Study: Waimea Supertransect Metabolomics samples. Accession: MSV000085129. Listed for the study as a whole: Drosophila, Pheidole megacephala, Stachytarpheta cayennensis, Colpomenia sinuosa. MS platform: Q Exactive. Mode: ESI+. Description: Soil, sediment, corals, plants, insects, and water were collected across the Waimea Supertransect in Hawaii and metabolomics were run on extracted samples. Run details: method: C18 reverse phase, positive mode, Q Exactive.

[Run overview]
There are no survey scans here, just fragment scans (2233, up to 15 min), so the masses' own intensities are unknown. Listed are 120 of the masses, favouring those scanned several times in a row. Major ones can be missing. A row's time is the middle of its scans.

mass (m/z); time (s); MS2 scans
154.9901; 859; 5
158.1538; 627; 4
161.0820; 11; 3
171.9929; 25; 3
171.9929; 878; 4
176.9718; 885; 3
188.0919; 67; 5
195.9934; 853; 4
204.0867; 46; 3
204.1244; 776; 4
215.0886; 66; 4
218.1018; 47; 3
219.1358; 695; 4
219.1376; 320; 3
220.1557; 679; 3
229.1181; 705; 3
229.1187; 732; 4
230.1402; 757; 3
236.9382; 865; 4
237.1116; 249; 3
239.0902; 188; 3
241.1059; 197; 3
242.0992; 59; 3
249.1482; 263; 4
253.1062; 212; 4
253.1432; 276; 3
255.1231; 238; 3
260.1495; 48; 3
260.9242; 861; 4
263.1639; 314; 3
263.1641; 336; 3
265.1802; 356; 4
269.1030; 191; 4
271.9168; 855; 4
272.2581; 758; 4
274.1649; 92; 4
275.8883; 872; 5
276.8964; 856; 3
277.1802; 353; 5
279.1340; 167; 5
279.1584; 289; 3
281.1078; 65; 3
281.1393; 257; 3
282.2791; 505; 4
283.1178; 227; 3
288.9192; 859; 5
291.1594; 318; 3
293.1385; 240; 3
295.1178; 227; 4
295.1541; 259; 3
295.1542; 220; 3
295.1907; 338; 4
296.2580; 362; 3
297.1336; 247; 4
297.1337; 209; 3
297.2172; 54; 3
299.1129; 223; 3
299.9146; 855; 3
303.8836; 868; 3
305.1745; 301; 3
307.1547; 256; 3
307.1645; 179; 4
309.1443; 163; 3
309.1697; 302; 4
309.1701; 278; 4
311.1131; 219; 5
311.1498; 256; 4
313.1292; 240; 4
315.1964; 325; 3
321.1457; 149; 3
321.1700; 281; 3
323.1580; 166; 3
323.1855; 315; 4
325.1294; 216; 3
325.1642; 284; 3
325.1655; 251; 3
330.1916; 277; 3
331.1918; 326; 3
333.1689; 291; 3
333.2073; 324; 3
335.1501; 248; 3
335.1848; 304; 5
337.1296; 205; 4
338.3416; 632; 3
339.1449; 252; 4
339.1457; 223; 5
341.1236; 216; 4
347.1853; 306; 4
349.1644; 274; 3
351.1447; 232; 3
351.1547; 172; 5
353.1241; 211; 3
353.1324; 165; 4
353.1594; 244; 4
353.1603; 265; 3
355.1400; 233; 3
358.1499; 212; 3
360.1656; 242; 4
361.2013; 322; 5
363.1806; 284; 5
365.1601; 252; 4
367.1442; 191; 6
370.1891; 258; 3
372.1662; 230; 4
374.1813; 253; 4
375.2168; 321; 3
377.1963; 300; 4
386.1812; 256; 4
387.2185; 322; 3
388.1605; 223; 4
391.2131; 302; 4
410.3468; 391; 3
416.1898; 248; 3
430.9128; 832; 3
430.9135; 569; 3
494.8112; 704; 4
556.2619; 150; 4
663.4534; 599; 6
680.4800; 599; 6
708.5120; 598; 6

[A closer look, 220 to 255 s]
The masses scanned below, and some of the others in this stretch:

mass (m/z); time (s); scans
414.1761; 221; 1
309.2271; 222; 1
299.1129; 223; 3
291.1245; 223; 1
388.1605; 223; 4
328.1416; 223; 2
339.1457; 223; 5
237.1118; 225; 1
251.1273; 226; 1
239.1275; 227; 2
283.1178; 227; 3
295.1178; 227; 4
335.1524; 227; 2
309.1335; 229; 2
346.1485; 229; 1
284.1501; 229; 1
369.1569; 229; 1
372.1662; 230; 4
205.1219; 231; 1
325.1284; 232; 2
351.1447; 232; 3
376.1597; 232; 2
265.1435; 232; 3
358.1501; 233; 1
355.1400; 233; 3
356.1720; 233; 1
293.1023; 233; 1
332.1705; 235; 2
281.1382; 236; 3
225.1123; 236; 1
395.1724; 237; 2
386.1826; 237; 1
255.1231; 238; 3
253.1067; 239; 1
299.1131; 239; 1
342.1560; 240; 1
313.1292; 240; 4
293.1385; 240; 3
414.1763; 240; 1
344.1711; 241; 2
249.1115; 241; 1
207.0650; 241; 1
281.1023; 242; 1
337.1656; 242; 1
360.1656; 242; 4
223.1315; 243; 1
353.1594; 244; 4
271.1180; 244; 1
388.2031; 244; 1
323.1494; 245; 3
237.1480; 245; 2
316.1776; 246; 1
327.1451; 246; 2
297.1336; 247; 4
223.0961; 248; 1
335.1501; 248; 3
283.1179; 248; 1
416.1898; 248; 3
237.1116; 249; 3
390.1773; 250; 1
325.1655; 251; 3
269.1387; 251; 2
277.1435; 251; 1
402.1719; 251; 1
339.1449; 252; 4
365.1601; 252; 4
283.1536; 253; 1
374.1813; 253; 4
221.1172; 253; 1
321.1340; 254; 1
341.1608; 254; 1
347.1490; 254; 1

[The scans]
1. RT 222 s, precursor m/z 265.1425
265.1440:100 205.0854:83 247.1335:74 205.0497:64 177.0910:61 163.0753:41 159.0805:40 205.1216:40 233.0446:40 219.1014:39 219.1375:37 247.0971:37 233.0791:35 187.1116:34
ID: Ion formula C15H21O4+; adduct and structure open. Estimated probability 0.97.
Peak assignments:
- 159.0805: C11H11O+ loss of C4H10O3
- 163.0753: C10H11O2+ loss of C5H10O2
- 177.0910: C11H13O2+ loss of C4H8O2
- 187.1116: C13H15O+ loss of C2H6O3
- 205.0854: C12H13O3+ loss of C3H8O
- 219.1014: C13H15O3+ loss of C2H6O
- 219.1375: C14H19O2+ loss of CH2O2
- 247.1335: C15H19O3+ loss of H2O
- 265.1440: C15H21O4+ (precursor)

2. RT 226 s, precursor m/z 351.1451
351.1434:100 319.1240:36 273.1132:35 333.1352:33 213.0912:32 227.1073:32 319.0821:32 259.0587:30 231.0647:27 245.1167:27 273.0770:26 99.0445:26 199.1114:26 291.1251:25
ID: Best ion formula, uncertain: C18H23O7+. Estimated probability 0.54.
Peak assignments:
- 99.0445: C5H7O2+
- 199.1114: C14H15O+ loss of C4H8O6
- 213.0912: C14H13O2+ loss of C4H10O5
- 227.1073: C15H15O2+ loss of C3H8O5
- 231.0647: C13H11O4+ loss of C5H12O3
- 245.1167: C15H17O3+ loss of C3H6O4
- 273.0770: C15H13O5+
- 273.1132: C16H17O4+ loss of C2H6O3
- 291.1251: C16H19O5+ loss of C2H4O2
- 333.1352: C18H21O6+ loss of H2O
- 351.1434: C18H23O7+ (precursor)

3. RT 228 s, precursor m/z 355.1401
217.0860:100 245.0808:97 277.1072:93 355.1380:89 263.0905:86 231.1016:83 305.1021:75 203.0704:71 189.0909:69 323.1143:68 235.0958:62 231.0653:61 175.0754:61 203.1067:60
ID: Best ion formula, uncertain: C17H23O8+. Estimated probability 0.67.
Peak assignments:
- 175.0754: C11H11O2+ loss of C6H12O6
- 189.0909: C12H13O2+ loss of C5H10O6
- 203.0704: C12H11O3+ loss of C5H12O5
- 203.1067: C13H15O2+ loss of C4H8O6
- 217.0860: C13H13O3+ loss of C4H10O5
- 231.1016: C14H15O3+ loss of C3H8O5
- 245.0808: C14H13O4+
- 277.1072: C15H17O5+ loss of C2H6O3
- 305.1021: C16H17O6+
- 323.1143: C16H19O7+ loss of CH4O
- 355.1380: C17H23O8+ (precursor)

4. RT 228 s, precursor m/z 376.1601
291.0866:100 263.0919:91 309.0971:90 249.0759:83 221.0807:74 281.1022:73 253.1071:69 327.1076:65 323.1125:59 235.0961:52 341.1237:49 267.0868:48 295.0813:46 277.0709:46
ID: Ion C16H26NO9+, likely [M+NH4]+ of C16H22O9; structure open. Estimated probability 0.98.
Peak assignments:
- 235.0961: C13H15O4+
- 249.0759: C13H13O5+
- 253.1071: C13H17O5+ loss of C3H9NO4
- 263.0919: C14H15O5+
- 267.0868: C13H15O6+
- 277.0709: C14H13O6+
- 281.1022: C14H17O6+
- 291.0866: C15H15O6+
- 295.0813: C14H15O7+
- 309.0971: C15H17O7+
- 323.1125: C16H19O7+ loss of 2 H2O + NH3
- 327.1076: C15H19O8+
- 341.1237: C16H21O8+ loss of H2O + NH3

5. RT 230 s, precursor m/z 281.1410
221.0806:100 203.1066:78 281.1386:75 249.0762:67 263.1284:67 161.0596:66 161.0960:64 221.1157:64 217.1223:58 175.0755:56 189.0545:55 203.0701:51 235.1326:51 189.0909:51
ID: No formula scored well. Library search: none.

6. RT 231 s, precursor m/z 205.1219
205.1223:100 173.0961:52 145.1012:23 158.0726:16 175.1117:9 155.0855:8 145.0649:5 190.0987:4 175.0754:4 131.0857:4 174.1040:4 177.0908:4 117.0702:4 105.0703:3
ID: Ion formula C13H17O2+; adduct and structure open. Estimated probability 1.00.
Peak assignments:
- 105.0703: C8H9+ loss of C5H8O2
- 117.0702: C9H9+ loss of C4H8O2
- 131.0857: C10H11+ loss of C3H6O2
- 145.0649: C10H9O+ loss of C3H8O
- 145.1012: C11H13+ loss of C2H4O2
- 155.0855: C12H11+
- 158.0726: C11H10O+•
- 173.0961: C12H13O+ loss of CH4O
- 175.0754: C11H11O2+ loss of C2H6
- 175.1117: C12H15O+ loss of CH2O
- 177.0908: C11H13O2+ loss of C2H4
- 205.1223: C13H17O2+ (precursor)

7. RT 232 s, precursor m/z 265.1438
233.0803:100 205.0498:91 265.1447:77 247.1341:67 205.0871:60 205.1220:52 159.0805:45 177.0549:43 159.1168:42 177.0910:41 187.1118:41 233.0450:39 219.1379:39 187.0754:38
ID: Ion C15H21O4+, likely [M+H]+ of C15H20O4; structure open. Estimated probability 0.71.
Peak assignments:
- 159.0805: C11H11O+ loss of C4H10O3
- 159.1168: C12H15+ loss of C3H6O4
- 177.0549: C10H9O3+ loss of C5H12O
- 177.0910: C11H13O2+ loss of C4H8O2
- 187.0754: C12H11O2+
- 187.1118: C13H15O+ loss of C2H6O3
- 205.0871: C12H13O3+ loss of C3H8O
- 205.1220: C13H17O2+ loss of C2H4O2
- 219.1379: C14H19O2+ loss of CH2O2
- 247.1341: C15H19O3+ loss of H2O
- 265.1447: C15H21O4+ (precursor)
Possible structures for C15H20O4 [M+H]+ (probability):
- 0.08 CC(C(=O)O)=C1CCC2(C)CCC(=O)C(C)C2C1=O
- 0.06 C=C1C(=O)OC2CC(C)C3CC(=O)OCC3(C)CC12
- 0.86 something else

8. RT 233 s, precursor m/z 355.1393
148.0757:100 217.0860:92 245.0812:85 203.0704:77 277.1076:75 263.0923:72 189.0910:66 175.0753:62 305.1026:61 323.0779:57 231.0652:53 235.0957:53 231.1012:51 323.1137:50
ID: Best ion formula, uncertain: C17H23O8+. Estimated probability 0.67.
Peak assignments:
- 175.0753: C11H11O2+ loss of C6H12O6
- 189.0910: C12H13O2+ loss of C5H10O6
- 203.0704: C12H11O3+ loss of C5H12O5
- 217.0860: C13H13O3+ loss of C4H10O5
- 231.1012: C14H15O3+ loss of C3H8O5
- 245.0812: C14H13O4+
- 263.0923: C14H15O5+ loss of C3H8O3
- 277.1076: C15H17O5+ loss of C2H6O3
- 305.1026: C16H17O6+
- 323.1137: C16H19O7+ loss of CH4O

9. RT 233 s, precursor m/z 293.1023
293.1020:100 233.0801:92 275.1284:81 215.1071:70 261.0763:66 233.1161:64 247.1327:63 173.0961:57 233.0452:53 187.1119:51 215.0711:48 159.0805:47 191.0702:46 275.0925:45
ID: Ion formula C15H17O6+; adduct and structure open. Possibly formed in the source. Estimated probability 0.90.
Peak assignments:
- 159.0805: C11H11O+ loss of C4H6O5
- 173.0961: C12H13O+ loss of C3H4O5
- 187.1119: C13H15O+ loss of C2H2O5
- 191.0702: C11H11O3+ loss of C4H6O3
- 215.0711: C13H11O3+ loss of C2H6O3
- 215.1071: C14H15O2+ loss of CH2O4
- 233.0452: C12H9O5+ loss of C3H8O
- 261.0763: C14H13O5+ loss of CH4O
- 275.0925: C15H15O5+ loss of H2O
- 293.1020: C15H17O6+ (precursor)

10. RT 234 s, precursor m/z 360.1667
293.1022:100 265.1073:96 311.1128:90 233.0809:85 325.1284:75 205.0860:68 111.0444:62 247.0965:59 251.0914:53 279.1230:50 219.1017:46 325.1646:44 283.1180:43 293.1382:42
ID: Ion C16H26NO8+, likely [M+NH4]+ of C16H22O8; structure open. Estimated probability 0.93.
Peak assignments:
- 111.0444: C6H7O2+
- 219.1017: C13H15O3+
- 233.0809: C13H13O4+
- 247.0965: C14H15O4+
- 251.0914: C13H15O5+
- 265.1073: C14H17O5+
- 279.1230: C15H19O5+
- 283.1180: C14H19O6+ loss of C2H7NO2
- 293.1022: C15H17O6+
- 311.1128: C15H19O7+
- 325.1284: C16H21O7+ loss of H2O + NH3

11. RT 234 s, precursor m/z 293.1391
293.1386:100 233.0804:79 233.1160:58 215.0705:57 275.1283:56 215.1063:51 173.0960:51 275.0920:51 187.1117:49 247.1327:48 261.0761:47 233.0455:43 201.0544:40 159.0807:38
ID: Ion formula C16H21O5+; adduct and structure open. Estimated probability 0.95.
Peak assignments:
- 159.0807: C11H11O+ loss of C5H10O4
- 173.0960: C12H13O+ loss of C4H8O4
- 187.1117: C13H15O+ loss of C3H6O4
- 215.0705: C13H11O3+
- 215.1063: C14H15O2+ loss of C2H6O3
- 233.0804: C13H13O4+ loss of C3H8O
- 247.1327: C15H19O3+ loss of CH2O2
- 275.1283: C16H19O4+ loss of H2O
- 293.1386: C16H21O5+ (precursor)
Possible structures for C16H20O5 [M+H]+ (probability):
- 0.07 COC(=O)CC1C(C)=CCC2C(=O)C=C(OC)C(=O)C21C
- 0.07 COC(=O)C1(C)C2(C)CC(=O)C1(O)CC1=C2C(=O)CC1C
- 0.86 something else

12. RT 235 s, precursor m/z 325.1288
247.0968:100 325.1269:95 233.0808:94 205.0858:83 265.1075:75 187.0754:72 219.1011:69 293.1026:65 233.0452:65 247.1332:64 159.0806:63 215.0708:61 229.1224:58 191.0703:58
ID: Best ion formula, uncertain: C16H21O7+. A better scan would help confirm this. Estimated probability 0.79.
Peak assignments:
- 159.0806: C11H11O+ loss of C5H10O6
- 187.0754: C12H11O2+ loss of C4H10O5
- 191.0703: C11H11O3+ loss of C5H10O4
- 205.0858: C12H13O3+ loss of C4H8O4
- 215.0708: C13H11O3+
- 219.1011: C13H15O3+ loss of C3H6O4
- 229.1224: C15H17O2+ loss of CH4O5
- 233.0808: C13H13O4+ loss of C3H8O3
- 247.0968: C14H15O4+ loss of C2H6O3
- 247.1332: C15H19O3+ loss of CH2O4
- 265.1075: C14H17O5+ loss of C2H4O2
- 293.1026: C15H17O6+ loss of CH4O
- 325.1269: C16H21O7+ (precursor)

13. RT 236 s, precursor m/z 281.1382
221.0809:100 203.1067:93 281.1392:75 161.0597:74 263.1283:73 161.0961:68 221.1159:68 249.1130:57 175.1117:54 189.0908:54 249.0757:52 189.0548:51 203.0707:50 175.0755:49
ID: Ion formula C15H21O5+; adduct and structure open. Estimated probability 1.00.
Peak assignments:
- 161.0597: C10H9O2+ loss of C5H12O3
- 161.0961: C11H13O+ loss of C4H8O4
- 175.0755: C11H11O2+ loss of C4H10O3
- 175.1117: C12H15O+ loss of C3H6O4
- 189.0908: C12H13O2+ loss of C3H8O3
- 203.0707: C12H11O3+
- 203.1067: C13H15O2+ loss of C2H6O3
- 221.0809: C12H13O4+ loss of C3H8O
- 249.1130: C14H17O4+ loss of CH4O
- 263.1283: C15H19O4+ loss of H2O
- 281.1392: C15H21O5+ (precursor)

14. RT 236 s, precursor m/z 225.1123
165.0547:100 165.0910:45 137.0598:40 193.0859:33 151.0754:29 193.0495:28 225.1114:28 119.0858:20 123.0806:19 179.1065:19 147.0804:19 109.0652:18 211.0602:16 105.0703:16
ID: Ion C12H17O4+, likely [M+H]+ of C12H16O4; structure open. Estimated probability 0.71.
Peak assignments:
- 105.0703: C8H9+ loss of C4H8O4
- 109.0652: C7H9O+ loss of C5H8O3
- 119.0858: C9H11+ loss of C3H6O4
- 123.0806: C8H11O+ loss of C4H6O3
- 137.0598: C8H9O2+ loss of C4H8O2
- 147.0804: C10H11O+ loss of C2H6O3
- 151.0754: C9H11O2+ loss of C3H6O2
- 165.0547: C9H9O3+ loss of C3H8O
- 165.0910: C10H13O2+ loss of C2H4O2
- 179.1065: C11H15O2+ loss of CH2O2
- 193.0859: C11H13O3+ loss of CH4O
- 225.1114: C12H17O4+ (precursor)

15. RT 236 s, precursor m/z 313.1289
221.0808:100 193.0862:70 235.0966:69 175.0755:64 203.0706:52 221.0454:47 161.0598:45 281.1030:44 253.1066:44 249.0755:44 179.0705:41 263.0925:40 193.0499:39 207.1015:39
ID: Ion C15H21O7+, likely [M+H]+ of C15H20O7; structure open. Estimated probability 0.93.
Peak assignments:
- 161.0598: C10H9O2+ loss of C5H12O5
- 175.0755: C11H11O2+ loss of C4H10O5
- 179.0705: C10H11O3+ loss of C5H10O4
- 193.0499: C10H9O4+ loss of C5H12O3
- 193.0862: C11H13O3+ loss of C4H8O4
- 203.0706: C12H11O3+
- 207.1015: C12H15O3+ loss of C3H6O4
- 221.0808: C12H13O4+ loss of C3H8O3
- 235.0966: C13H15O4+ loss of C2H6O3
- 249.0755: C13H13O5+
- 253.1066: C13H17O5+ loss of C2H4O2
- 263.0925: C14H15O5+
- 281.1030: C14H17O6+ loss of CH4O

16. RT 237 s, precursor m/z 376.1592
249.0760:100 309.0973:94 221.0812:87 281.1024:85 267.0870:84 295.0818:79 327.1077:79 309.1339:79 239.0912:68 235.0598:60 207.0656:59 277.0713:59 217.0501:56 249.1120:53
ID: Ion C16H26NO9+, likely [M+NH4]+ of C16H22O9; structure open. Estimated probability 0.99.
Peak assignments:
- 239.0912: C12H15O5+ loss of C4H11NO4
- 249.0760: C13H13O5+
- 249.1120: C14H17O4+
- 267.0870: C13H15O6+
- 277.0713: C14H13O6+
- 281.1024: C14H17O6+
- 295.0818: C14H15O7+
- 309.0973: C15H17O7+
- 327.1077: C15H19O8+

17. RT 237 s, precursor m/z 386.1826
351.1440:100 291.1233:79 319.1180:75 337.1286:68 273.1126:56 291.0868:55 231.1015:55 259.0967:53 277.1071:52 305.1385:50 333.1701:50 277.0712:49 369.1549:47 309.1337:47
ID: Ion C18H28NO8+, likely [M+NH4]+ of C18H24O8; structure open. Estimated probability 0.93.
Peak assignments:
- 259.0967: C15H15O4+
- 273.1126: C16H17O4+
- 277.1071: C15H17O5+
- 291.0868: C15H15O6+
- 291.1233: C16H19O5+
- 305.1385: C17H21O5+
- 309.1337: C16H21O6+ loss of C2H7NO2
- 319.1180: C17H19O6+
- 337.1286: C17H21O7+
- 351.1440: C18H23O7+ loss of H2O + NH3
- 369.1549: C18H25O8+ loss of NH3

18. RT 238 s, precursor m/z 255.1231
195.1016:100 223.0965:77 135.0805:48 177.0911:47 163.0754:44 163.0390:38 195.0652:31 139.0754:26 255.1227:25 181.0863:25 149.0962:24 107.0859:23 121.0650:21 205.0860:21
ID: Ion formula C13H19O5+; adduct and structure open. Estimated probability 1.00.
Peak assignments:
- 107.0859: C8H11+ loss of C5H8O5
- 121.0650: C8H9O+ loss of C5H10O4
- 135.0805: C9H11O+ loss of C4H8O4
- 139.0754: C8H11O2+ loss of C5H8O3
- 149.0962: C10H13O+ loss of C3H6O4
- 163.0754: C10H11O2+ loss of C3H8O3
- 177.0911: C11H13O2+ loss of C2H6O3
- 181.0863: C10H13O3+ loss of C3H6O2
- 195.0652: C10H11O4+ loss of C3H8O
- 195.1016: C11H15O3+ loss of C2H4O2
- 205.0860: C12H13O3+
- 223.0965: C12H15O4+ loss of CH4O
- 255.1227: C13H19O5+ (precursor)

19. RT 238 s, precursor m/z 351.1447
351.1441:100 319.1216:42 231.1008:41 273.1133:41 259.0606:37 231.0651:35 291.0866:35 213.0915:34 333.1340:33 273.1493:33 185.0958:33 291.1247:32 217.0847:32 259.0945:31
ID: Best ion formula, uncertain: C18H23O7+. Estimated probability 0.65.
Peak assignments:
- 185.0958: C13H13O+ loss of C5H10O6
- 213.0915: C14H13O2+ loss of C4H10O5
- 231.0651: C13H11O4+ loss of C5H12O3
- 273.1133: C16H17O4+ loss of C2H6O3
- 273.1493: C17H21O3+ loss of CH2O4
- 291.0866: C15H15O6+ loss of C3H8O
- 291.1247: C16H19O5+ loss of C2H4O2
- 333.1340: C18H21O6+ loss of H2O
- 351.1441: C18H23O7+ (precursor)

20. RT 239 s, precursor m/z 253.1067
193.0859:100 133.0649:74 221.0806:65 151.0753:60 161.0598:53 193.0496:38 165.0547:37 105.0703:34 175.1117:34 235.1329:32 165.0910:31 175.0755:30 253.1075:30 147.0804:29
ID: Ion formula C13H17O5+; adduct and structure open. Estimated probability 1.00.
Peak assignments:
- 105.0703: C8H9+ loss of C5H8O5
- 133.0649: C9H9O+ loss of C4H8O4
- 147.0804: C10H11O+ loss of C3H6O4
- 151.0753: C9H11O2+ loss of C4H6O3
- 161.0598: C10H9O2+ loss of C3H8O3
- 165.0547: C9H9O3+ loss of C4H8O2
- 165.0910: C10H13O2+ loss of C3H4O3
- 175.0755: C11H11O2+ loss of C2H6O3
- 175.1117: C12H15O+ loss of CH2O4
- 193.0496: C10H9O4+ loss of C3H8O
- 193.0859: C11H13O3+ loss of C2H4O2
- 221.0806: C12H13O4+ loss of CH4O
- 253.1075: C13H17O5+ (precursor)

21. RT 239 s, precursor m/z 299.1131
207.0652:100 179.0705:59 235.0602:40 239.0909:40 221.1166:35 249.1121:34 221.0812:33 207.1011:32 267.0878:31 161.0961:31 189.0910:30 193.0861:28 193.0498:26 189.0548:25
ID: Ion C14H19O7+, likely [M+H]+ of C14H18O7; structure open. Estimated probability 0.88.
Peak assignments:
- 161.0961: C11H13O+ loss of C3H6O6
- 179.0705: C10H11O3+ loss of C4H8O4
- 189.0548: C11H9O3+
- 189.0910: C12H13O2+ loss of C2H6O5
- 193.0498: C10H9O4+ loss of C4H10O3
- 193.0861: C11H13O3+ loss of C3H6O4
- 207.0652: C11H11O4+ loss of C3H8O3
- 207.1011: C12H15O3+ loss of C2H4O4
- 221.0812: C12H13O4+ loss of C2H6O3
- 221.1166: C13H17O3+ loss of CH2O4
- 235.0602: C12H11O5+
- 239.0909: C12H15O5+ loss of C2H4O2
- 267.0878: C13H15O6+ loss of CH4O

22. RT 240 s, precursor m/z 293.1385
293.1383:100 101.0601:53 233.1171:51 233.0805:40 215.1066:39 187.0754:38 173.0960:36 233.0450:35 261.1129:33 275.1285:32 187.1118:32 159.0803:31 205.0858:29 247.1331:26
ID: Ion formula C16H21O5+; adduct and structure open. Estimated probability 0.99.
Peak assignments:
- 101.0601: C5H9O2+ loss of C11H12O3
- 159.0803: C11H11O+ loss of C5H10O4
- 173.0960: C12H13O+ loss of C4H8O4
- 187.0754: C12H11O2+ loss of C4H10O3
- 187.1118: C13H15O+ loss of C3H6O4
- 205.0858: C12H13O3+ loss of C4H8O2
- 215.1066: C14H15O2+ loss of C2H6O3
- 233.0805: C13H13O4+ loss of C3H8O
- 233.1171: C14H17O3+ loss of C2H4O2
- 247.1331: C15H19O3+ loss of CH2O2
- 261.1129: C15H17O4+ loss of CH4O
- 275.1285: C16H19O4+ loss of H2O
- 293.1383: C16H21O5+ (precursor)

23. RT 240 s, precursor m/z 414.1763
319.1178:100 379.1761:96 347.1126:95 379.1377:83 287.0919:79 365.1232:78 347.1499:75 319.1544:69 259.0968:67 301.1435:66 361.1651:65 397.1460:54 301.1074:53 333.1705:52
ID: Ion C19H28NO9+, likely [M+NH4]+ of C19H24O9; structure open. Estimated probability 0.96.
Peak assignments:
- 287.0919: C16H15O5+
- 301.1074: C17H17O5+
- 301.1435: C18H21O4+
- 319.1178: C17H19O6+
- 319.1544: C18H23O5+ loss of CH5NO4
- 347.1126: C18H19O7+
- 365.1232: C18H21O8+
- 379.1377: C19H23O8+ loss of H2O + NH3

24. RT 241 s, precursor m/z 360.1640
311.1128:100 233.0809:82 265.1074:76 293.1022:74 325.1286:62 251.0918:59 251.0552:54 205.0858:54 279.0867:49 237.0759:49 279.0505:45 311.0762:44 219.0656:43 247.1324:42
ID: Ion C16H26NO8+, likely [M+NH4]+ of C16H22O8; structure open. Estimated probability 0.93.
Peak assignments:
- 233.0809: C13H13O4+
- 247.1324: C15H19O3+
- 251.0918: C13H15O5+
- 265.1074: C14H17O5+
- 279.0867: C14H15O6+
- 293.1022: C15H17O6+
- 311.1128: C15H19O7+
- 325.1286: C16H21O7+ loss of H2O + NH3

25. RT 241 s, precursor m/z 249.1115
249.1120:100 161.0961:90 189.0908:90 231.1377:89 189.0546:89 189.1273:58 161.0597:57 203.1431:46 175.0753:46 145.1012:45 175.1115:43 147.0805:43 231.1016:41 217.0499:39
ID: Ion formula C14H17O4+; adduct and structure open. Estimated probability 0.99.
Peak assignments:
- 145.1012: C11H13+ loss of C3H4O4
- 147.0805: C10H11O+ loss of C4H6O3
- 161.0597: C10H9O2+ loss of C4H8O2
- 161.0961: C11H13O+ loss of C3H4O3
- 175.0753: C11H11O2+ loss of C3H6O2
- 175.1115: C12H15O+ loss of C2H2O3
- 189.0546: C11H9O3+ loss of C3H8O
- 189.0908: C12H13O2+ loss of C2H4O2
- 231.1016: C14H15O3+ loss of H2O
- 249.1120: C14H17O4+ (precursor)

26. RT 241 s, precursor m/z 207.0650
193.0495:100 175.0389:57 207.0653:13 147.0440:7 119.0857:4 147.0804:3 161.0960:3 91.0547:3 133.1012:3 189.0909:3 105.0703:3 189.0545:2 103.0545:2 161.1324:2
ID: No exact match. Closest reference: IsoFerulic acid, COc1ccc(C=CC(=O)O)cc1O ([M+H-H2O]+ 177.0546), shifted by +30.0106 (+CH2O). Ion formula C11H11O4+. Treat the relationship as a lead only.
Peak assignments:
- 103.0545: C8H7+ loss of C3H4O4
- 105.0703: C8H9+ loss of C3H2O4
- 147.0440: C9H7O2+ loss of C2H4O2
- 175.0389: C10H7O3+ loss of CH4O
- 189.0545: C11H9O3+ loss of H2O
- 193.0495: C10H9O4+ loss of CH2
- 207.0653: C11H11O4+ (precursor)

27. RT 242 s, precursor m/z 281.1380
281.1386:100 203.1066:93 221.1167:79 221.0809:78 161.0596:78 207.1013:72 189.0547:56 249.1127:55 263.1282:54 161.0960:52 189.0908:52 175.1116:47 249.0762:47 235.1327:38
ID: Ion formula C15H21O5+; adduct and structure open. Estimated probability 1.00.
Peak assignments:
- 161.0596: C10H9O2+ loss of C5H12O3
- 161.0960: C11H13O+ loss of C4H8O4
- 175.1116: C12H15O+ loss of C3H6O4
- 189.0908: C12H13O2+ loss of C3H8O3
- 203.1066: C13H15O2+ loss of C2H6O3
- 207.1013: C12H15O3+ loss of C3H6O2
- 221.0809: C12H13O4+ loss of C3H8O
- 221.1167: C13H17O3+ loss of C2H4O2
- 235.1327: C14H19O3+ loss of CH2O2
- 249.1127: C14H17O4+ loss of CH4O
- 263.1282: C15H19O4+ loss of H2O
- 281.1386: C15H21O5+ (precursor)

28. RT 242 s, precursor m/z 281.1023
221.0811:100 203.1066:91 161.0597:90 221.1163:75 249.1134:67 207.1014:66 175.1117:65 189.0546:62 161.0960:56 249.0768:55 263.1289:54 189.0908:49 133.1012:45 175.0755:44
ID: Best ion formula, uncertain: C14H17O6+. Estimated probability 0.82.
Peak assignments:
- 133.1012: C10H13+ loss of C4H4O6
- 161.0597: C10H9O2+ loss of C4H8O4
- 161.0960: C11H13O+ loss of C3H4O5
- 175.0755: C11H11O2+ loss of C3H6O4
- 175.1117: C12H15O+ loss of C2H2O5
- 189.0546: C11H9O3+ loss of C3H8O3
- 189.0908: C12H13O2+ loss of C2H4O4
- 203.1066: C13H15O2+ loss of CH2O4
- 207.1014: C12H15O3+ loss of C2H2O3
- 221.0811: C12H13O4+ loss of C2H4O2
- 249.0768: C13H13O5+ loss of CH4O

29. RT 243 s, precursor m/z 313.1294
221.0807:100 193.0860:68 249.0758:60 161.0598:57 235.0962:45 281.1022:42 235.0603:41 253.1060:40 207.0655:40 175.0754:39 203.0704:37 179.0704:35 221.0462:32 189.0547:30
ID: Ion C15H21O7+, likely [M+H]+ of C15H20O7; structure open. Estimated probability 0.93.
Peak assignments:
- 161.0598: C10H9O2+ loss of C5H12O5
- 175.0754: C11H11O2+ loss of C4H10O5
- 179.0704: C10H11O3+ loss of C5H10O4
- 193.0860: C11H13O3+ loss of C4H8O4
- 203.0704: C12H11O3+
- 207.0655: C11H11O4+ loss of C4H10O3
- 221.0807: C12H13O4+ loss of C3H8O3
- 235.0603: C12H11O5+
- 235.0962: C13H15O4+ loss of C2H6O3
- 249.0758: C13H13O5+
- 281.1022: C14H17O6+ loss of CH4O

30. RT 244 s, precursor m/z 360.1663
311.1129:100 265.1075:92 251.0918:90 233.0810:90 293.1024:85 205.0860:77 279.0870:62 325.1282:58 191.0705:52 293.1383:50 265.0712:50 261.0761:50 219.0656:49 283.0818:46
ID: Ion C16H26NO8+, likely [M+NH4]+ of C16H22O8; structure open. Estimated probability 0.93.
Peak assignments:
- 191.0705: C11H11O3+
- 233.0810: C13H13O4+
- 251.0918: C13H15O5+
- 261.0761: C14H13O5+
- 265.0712: C13H13O6+
- 265.1075: C14H17O5+
- 279.0870: C14H15O6+
- 283.0818: C13H15O7+
- 293.1024: C15H17O6+
- 311.1129: C15H19O7+
- 325.1282: C16H21O7+ loss of H2O + NH3

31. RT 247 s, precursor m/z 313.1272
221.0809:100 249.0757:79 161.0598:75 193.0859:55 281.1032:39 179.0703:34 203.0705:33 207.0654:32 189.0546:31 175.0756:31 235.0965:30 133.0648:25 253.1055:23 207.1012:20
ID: Ion C15H21O7+, likely [M+H]+ of C15H20O7; structure open. Estimated probability 0.92.
Peak assignments:
- 133.0648: C9H9O+ loss of C6H12O6
- 161.0598: C10H9O2+ loss of C5H12O5
- 175.0756: C11H11O2+ loss of C4H10O5
- 179.0703: C10H11O3+ loss of C5H10O4
- 193.0859: C11H13O3+ loss of C4H8O4
- 203.0705: C12H11O3+
- 207.0654: C11H11O4+ loss of C4H10O3
- 207.1012: C12H15O3+ loss of C3H6O4
- 221.0809: C12H13O4+ loss of C3H8O3
- 235.0965: C13H15O4+ loss of C2H6O3
- 249.0757: C13H13O5+
- 281.1032: C14H17O6+ loss of CH4O

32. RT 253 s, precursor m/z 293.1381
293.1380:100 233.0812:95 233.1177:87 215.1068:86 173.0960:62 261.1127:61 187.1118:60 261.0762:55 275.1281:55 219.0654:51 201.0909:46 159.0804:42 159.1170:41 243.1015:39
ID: Ion formula C16H21O5+; adduct and structure open. Estimated probability 0.99.
Peak assignments:
- 159.0804: C11H11O+ loss of C5H10O4
- 159.1170: C12H15+ loss of C4H6O5
- 173.0960: C12H13O+ loss of C4H8O4
- 187.1118: C13H15O+ loss of C3H6O4
- 201.0909: C13H13O2+ loss of C3H8O3
- 215.1068: C14H15O2+ loss of C2H6O3
- 219.0654: C12H11O4+ loss of C4H10O
- 233.0812: C13H13O4+ loss of C3H8O
- 233.1177: C14H17O3+ loss of C2H4O2
- 243.1015: C15H15O3+
- 261.1127: C15H17O4+ loss of CH4O
- 275.1281: C16H19O4+ loss of H2O
- 293.1380: C16H21O5+ (precursor)

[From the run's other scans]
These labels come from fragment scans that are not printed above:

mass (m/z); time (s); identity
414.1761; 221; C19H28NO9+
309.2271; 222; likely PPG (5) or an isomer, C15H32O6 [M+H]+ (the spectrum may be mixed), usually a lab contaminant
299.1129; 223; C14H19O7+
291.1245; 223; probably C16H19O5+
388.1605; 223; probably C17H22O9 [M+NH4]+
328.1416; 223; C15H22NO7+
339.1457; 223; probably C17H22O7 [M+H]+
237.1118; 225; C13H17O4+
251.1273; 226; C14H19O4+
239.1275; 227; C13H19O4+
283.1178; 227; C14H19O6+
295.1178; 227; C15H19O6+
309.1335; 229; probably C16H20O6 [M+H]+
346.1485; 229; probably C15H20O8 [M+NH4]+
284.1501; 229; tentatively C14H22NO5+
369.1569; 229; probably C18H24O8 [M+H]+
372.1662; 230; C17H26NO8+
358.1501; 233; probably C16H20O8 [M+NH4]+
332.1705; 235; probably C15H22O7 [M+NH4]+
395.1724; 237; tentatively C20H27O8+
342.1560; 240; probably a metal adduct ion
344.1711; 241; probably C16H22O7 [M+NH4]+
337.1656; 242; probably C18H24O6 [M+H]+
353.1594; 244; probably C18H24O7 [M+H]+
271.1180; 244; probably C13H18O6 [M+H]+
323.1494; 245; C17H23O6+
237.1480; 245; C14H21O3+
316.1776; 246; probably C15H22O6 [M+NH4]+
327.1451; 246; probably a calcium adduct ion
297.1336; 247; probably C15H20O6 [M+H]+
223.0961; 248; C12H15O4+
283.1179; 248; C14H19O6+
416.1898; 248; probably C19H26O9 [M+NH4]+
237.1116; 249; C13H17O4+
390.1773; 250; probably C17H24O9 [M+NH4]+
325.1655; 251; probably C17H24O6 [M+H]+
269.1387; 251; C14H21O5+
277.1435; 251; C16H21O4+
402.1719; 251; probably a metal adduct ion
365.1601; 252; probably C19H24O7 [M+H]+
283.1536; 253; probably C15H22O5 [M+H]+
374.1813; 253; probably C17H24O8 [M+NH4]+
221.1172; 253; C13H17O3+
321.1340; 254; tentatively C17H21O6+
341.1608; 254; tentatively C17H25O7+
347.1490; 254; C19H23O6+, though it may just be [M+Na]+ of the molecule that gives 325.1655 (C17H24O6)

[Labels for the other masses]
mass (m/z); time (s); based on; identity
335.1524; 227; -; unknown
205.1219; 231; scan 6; C13H17O2+
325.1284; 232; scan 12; tentatively C16H21O7+
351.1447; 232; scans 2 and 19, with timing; probably [M+H-H2O]+ of the molecule that gives 369.1569 (C18H24O8)
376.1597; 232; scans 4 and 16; probably C16H22O9 [M+NH4]+
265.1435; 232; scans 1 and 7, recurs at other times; probably C15H20O4 [M+H]+ (perhaps background, or a peak's tail)
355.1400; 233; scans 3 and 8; tentatively C17H23O8+
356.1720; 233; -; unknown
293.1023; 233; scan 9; probably C15H17O6+
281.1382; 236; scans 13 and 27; C15H21O5+
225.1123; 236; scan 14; probably C12H16O4 [M+H]+
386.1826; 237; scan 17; probably C18H24O8 [M+NH4]+
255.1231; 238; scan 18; C13H19O5+
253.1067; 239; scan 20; C13H17O5+
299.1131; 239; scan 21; probably C14H18O7 [M+H]+
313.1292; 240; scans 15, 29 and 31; probably C15H20O7 [M+H]+
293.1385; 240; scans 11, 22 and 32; C16H21O5+
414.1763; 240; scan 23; probably C19H24O9 [M+NH4]+
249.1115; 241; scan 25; C14H17O4+
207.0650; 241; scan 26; C11H11O4+
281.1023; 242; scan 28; tentatively C14H17O6+
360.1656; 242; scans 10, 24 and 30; probably C16H22O8 [M+NH4]+
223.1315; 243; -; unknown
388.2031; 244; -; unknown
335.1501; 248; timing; probably [M+H-H2O]+ of the molecule that gives 353.1594 (C18H24O7)
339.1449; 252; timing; probably [M+H-H2O]+ of the molecule that gives 374.1813 (C17H24O8)

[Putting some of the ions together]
- At 229 s, 2 masses probably come from one molecule, C18H24O8: 369.1569 [M+H]+ and 351.1447 [M+H-H2O]+.
- At 244 s, 2 masses probably come from one molecule, C18H24O7: 353.1594 [M+H]+ and 335.1501 [M+H-H2O]+.
- At 253 s, 2 masses probably come from one molecule, C17H24O8: 374.1813 [M+NH4]+ and 339.1449 [M+H-H2O]+.